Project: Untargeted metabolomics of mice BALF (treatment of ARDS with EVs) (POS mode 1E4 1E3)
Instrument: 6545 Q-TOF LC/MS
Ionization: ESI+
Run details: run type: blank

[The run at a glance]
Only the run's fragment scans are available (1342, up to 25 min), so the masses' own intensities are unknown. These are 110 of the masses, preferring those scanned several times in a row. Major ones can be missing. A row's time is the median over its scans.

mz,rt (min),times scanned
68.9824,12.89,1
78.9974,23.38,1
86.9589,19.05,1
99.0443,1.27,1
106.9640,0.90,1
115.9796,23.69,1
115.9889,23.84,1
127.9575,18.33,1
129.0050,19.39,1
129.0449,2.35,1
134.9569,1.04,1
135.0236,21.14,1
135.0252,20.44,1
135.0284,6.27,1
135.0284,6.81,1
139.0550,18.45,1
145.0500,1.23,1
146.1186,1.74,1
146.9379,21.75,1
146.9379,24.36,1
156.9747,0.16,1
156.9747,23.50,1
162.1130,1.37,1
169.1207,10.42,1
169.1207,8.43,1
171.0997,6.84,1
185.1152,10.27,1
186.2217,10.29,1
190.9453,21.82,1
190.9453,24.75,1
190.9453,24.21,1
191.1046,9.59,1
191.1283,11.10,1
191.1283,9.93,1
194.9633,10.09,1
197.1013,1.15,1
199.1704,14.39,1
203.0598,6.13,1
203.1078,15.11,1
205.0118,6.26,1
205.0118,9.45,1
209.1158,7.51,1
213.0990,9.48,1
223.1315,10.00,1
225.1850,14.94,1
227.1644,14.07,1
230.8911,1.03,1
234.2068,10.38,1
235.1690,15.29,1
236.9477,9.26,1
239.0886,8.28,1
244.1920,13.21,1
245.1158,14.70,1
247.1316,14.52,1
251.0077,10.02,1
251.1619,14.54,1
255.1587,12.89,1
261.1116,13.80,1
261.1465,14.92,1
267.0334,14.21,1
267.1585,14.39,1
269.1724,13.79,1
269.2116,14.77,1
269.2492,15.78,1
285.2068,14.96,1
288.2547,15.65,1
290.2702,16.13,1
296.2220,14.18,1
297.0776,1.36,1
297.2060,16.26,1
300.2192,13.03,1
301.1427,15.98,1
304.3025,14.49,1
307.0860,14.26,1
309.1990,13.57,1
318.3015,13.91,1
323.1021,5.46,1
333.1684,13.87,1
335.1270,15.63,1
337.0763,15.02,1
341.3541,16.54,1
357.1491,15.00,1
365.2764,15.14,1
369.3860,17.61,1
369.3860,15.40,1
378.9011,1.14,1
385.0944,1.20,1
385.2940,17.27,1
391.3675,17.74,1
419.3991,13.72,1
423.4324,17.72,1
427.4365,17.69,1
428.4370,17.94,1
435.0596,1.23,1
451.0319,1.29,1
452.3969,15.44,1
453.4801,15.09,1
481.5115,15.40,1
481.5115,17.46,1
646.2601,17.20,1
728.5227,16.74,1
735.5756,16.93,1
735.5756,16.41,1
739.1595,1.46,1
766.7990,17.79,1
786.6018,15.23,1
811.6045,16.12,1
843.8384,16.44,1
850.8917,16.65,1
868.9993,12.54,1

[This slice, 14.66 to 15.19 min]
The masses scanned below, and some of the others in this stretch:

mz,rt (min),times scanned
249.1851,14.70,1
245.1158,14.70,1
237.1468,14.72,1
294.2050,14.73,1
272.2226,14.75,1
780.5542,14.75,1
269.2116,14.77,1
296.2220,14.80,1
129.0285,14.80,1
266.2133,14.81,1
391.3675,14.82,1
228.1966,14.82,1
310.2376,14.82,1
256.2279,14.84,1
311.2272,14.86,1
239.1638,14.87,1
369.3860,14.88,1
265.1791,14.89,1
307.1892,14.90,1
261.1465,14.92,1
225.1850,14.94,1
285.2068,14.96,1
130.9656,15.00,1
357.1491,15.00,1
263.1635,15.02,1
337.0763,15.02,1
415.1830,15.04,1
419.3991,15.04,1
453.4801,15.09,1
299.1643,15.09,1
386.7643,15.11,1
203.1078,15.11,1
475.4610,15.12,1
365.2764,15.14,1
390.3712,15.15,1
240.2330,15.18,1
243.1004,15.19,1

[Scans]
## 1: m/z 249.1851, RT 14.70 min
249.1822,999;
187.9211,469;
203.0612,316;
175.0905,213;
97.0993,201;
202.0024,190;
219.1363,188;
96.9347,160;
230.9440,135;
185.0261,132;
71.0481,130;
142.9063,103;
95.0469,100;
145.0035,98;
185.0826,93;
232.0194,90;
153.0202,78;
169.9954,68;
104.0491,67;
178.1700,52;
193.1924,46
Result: Ion formula probably C14H26NaO2+. This ion alone may not settle the call. Much of the strong signal is not assigned to this ion.

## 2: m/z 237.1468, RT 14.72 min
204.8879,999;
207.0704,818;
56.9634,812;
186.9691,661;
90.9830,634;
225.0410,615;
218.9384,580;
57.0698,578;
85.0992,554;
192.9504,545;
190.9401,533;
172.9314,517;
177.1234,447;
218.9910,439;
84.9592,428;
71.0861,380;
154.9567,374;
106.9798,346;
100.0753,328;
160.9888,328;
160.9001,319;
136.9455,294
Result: Precursor loses C2H4O2 to 177.1234. No formula scored well. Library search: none.

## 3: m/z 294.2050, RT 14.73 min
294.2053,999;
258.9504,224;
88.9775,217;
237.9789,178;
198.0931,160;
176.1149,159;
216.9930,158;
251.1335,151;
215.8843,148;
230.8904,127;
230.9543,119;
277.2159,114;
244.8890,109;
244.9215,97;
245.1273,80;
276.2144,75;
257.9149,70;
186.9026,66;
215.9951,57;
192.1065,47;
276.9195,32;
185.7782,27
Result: Ion formula probably C17H28NO3+. A better scan would help confirm this. Much of the strong signal is not assigned to this ion.

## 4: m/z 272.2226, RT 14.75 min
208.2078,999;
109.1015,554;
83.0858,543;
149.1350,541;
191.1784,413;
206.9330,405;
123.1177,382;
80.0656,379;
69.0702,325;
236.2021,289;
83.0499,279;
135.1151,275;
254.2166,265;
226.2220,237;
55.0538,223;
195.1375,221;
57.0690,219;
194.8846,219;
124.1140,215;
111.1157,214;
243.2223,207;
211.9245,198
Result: Ion formula C15H30NO3+; adduct and structure open. Confidence 0.97.

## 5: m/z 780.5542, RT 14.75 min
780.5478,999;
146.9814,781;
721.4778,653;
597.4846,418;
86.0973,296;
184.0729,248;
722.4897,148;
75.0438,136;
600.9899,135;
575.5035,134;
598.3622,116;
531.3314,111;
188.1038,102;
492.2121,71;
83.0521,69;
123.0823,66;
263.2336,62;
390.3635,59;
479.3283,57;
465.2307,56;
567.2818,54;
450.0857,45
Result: Likely formula C42H80NO8P ([M+Na]+, ion C42H80NNaO8P+). Confidence 0.92. Likely class: Glycerophospholipids.

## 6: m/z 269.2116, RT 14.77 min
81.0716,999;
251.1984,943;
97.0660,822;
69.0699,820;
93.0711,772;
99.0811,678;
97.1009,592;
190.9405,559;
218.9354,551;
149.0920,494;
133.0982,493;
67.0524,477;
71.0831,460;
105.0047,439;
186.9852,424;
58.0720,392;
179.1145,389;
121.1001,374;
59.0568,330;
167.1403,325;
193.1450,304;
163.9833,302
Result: Precursor loses H2O to 251.1984. Assigned ions: 251.1984 C16H27O2+, 97.0660 C6H9O+, 93.0711 C7H9+, 69.0699 C5H9+. Ion formula C16H29O3+; adduct and structure open. Much of the strong signal is not assigned to this ion.

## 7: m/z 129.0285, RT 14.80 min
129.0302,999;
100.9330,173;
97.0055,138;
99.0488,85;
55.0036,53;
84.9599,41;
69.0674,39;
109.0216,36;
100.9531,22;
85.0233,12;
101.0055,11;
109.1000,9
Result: Ion formula probably C4H5N2O3+. A better scan would help confirm this.

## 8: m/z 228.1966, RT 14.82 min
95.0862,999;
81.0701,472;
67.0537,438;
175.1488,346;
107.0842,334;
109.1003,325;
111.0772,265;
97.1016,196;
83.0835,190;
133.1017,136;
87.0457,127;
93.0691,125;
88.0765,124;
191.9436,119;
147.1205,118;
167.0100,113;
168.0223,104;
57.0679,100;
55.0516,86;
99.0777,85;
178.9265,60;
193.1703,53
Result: Ion formula C13H26NO2+; adduct and structure open. Confidence 1.00.

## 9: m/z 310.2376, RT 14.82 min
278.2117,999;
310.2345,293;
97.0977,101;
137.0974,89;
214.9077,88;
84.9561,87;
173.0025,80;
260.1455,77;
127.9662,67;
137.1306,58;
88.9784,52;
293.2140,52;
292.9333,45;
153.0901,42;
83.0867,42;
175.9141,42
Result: Precursor loses CH4O to 278.2117. Ion formula probably C18H32NO3+. Confidence 0.58.

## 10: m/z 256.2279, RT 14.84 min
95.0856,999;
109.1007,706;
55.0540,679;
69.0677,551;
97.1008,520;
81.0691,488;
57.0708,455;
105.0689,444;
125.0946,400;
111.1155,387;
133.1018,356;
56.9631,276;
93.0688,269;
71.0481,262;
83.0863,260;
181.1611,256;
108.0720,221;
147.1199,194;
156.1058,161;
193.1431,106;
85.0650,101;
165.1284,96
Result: Fragment formulas: 109.1007 C8H13+, 97.1008 C7H13+, 95.0856 C7H11+, 55.0540 C4H7+. Likely formula C15H26O2 ([M+NH4]+, ion C15H30NO2+). Confidence 0.84.

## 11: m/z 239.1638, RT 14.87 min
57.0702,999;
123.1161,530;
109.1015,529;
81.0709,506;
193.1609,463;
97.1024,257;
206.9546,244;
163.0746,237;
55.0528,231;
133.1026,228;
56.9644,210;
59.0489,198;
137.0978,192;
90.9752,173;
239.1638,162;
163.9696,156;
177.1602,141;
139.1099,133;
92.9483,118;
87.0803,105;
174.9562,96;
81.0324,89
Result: Ion formula probably C14H23O3+. Confidence 0.87.

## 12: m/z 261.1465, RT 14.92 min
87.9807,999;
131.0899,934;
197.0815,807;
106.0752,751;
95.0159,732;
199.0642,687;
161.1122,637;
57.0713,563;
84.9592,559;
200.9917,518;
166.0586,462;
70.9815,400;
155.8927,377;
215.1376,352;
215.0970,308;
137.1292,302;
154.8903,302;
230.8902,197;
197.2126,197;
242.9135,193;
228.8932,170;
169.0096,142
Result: Ion formula probably C14H22NaO3+. This ion alone may not settle the call. Much of the strong signal is not assigned to this ion.

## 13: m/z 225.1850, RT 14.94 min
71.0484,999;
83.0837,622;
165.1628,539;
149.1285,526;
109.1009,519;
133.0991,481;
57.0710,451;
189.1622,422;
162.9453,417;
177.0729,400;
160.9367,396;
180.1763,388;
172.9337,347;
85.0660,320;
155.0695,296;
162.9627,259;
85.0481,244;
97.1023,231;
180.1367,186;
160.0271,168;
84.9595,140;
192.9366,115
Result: Precursor loses 2 H2O to 189.1622, C2H4O2 to 165.1628. Ion formula probably C14H25O2+. Much of the strong signal is not assigned to this ion.

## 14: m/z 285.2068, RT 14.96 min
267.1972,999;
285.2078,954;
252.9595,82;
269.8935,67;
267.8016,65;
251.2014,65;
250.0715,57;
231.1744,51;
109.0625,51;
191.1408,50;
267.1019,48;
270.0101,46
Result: Precursor loses H2O to 267.1972. Tentative formulas, best first: C16H29O4+ 0.81. If right, neutral C16H28O4, [M+H]+. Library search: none.

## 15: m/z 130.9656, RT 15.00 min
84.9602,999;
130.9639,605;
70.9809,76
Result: Reads as inorganic or metal-containing ion. A better scan would help confirm this. Confidence 0.78.

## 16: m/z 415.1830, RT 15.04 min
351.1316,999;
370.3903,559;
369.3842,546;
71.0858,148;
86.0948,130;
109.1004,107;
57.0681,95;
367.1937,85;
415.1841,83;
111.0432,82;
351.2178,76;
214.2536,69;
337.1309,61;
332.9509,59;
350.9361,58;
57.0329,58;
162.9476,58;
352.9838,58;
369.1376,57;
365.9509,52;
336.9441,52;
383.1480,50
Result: No formula scored well. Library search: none.

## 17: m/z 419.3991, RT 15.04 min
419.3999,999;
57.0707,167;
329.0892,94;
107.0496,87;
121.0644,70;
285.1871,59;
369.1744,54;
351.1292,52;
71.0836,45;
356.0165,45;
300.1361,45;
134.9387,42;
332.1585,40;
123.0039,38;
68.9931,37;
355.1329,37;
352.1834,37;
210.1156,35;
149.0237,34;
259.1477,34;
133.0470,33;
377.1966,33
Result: Ion formula probably C25H52N2NaO+. This ion alone may not settle the call.

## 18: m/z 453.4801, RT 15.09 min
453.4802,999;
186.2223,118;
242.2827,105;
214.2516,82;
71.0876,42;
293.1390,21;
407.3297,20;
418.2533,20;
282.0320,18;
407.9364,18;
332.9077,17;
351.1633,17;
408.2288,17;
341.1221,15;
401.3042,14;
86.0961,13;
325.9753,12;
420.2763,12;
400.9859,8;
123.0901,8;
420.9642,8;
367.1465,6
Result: Tentative formulas, best first: C29H61N2O+ 0.22. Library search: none.

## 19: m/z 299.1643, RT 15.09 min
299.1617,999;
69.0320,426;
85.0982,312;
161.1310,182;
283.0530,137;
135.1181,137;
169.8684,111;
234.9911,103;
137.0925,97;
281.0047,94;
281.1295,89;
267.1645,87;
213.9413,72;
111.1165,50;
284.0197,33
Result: Ion formula probably C17H24NaO3+. This ion alone may not settle the call.

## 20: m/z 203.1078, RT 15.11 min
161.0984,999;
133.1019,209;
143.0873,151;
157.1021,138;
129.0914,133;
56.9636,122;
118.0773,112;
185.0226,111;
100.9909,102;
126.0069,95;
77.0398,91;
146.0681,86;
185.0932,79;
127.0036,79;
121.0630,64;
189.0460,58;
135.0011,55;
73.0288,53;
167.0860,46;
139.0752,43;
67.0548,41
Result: Precursor loses CH2O2 to 157.1021, C2H4O2 to 143.0873. Ion formula probably C13H15O2+. Much of the strong signal is not assigned to this ion.

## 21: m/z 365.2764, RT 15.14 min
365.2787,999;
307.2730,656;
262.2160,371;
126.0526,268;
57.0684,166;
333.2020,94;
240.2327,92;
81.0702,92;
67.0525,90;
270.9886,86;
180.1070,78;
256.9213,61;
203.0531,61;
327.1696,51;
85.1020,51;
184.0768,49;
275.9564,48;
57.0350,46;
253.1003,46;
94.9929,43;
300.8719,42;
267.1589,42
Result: [M+Na]+ of C19H38N2O3; a weak lead is Lauramidopropyl betaine, CCCCCCCCCCCC(=O)NCCC[N+](C)(C)CC(=O)[O-] or something close to it. Confidence 0.61.

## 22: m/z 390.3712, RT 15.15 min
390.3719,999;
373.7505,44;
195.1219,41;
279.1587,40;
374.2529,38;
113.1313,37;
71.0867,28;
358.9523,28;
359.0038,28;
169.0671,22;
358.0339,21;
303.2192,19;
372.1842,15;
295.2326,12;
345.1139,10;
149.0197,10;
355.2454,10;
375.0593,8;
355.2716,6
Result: No formula scored well. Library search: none.

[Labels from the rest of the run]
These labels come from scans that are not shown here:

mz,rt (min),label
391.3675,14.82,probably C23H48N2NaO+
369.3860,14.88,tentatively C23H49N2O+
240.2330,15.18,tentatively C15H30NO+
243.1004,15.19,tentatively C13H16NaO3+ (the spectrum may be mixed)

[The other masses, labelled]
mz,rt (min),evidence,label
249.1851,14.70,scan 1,tentatively C14H26NaO2+ (the spectrum may be mixed)
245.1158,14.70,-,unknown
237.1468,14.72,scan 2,unknown
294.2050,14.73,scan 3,tentatively C17H28NO3+ (the spectrum may be mixed)
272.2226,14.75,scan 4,C15H30NO3+
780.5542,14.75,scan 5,probably C42H80NO8P [M+Na]+
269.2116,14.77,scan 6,probably C16H29O3+ (the spectrum may be mixed)
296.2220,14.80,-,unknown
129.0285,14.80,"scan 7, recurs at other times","tentatively C4H5N2O3+ (perhaps background, or a peak's tail)"
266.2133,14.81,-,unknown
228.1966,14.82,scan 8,C13H26NO2+
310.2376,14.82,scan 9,tentatively C18H32NO3+
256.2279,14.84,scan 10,probably C15H26O2 [M+NH4]+
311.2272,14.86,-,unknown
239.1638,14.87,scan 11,tentatively C14H23O3+
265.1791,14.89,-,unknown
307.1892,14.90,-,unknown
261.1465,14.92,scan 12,tentatively C14H22NaO3+ (the spectrum may be mixed)
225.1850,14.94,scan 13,tentatively C14H25O2+ (the spectrum may be mixed)
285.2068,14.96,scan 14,unknown
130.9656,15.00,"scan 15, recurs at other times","probably an inorganic or metal-containing ion (perhaps background, or a peak's tail)"
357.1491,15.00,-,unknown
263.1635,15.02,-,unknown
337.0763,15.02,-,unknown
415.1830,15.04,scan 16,unknown
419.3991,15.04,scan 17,tentatively C25H52N2NaO+
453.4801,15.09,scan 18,unknown
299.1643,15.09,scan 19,tentatively C17H24NaO3+
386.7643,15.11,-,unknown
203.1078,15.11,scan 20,tentatively C13H15O2+ (the spectrum may be mixed)
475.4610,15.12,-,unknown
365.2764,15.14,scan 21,"tentatively Lauramidopropyl betaine or an isomer, C19H38N2O3 [M+Na]+, usually a lab contaminant"
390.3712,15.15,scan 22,unknown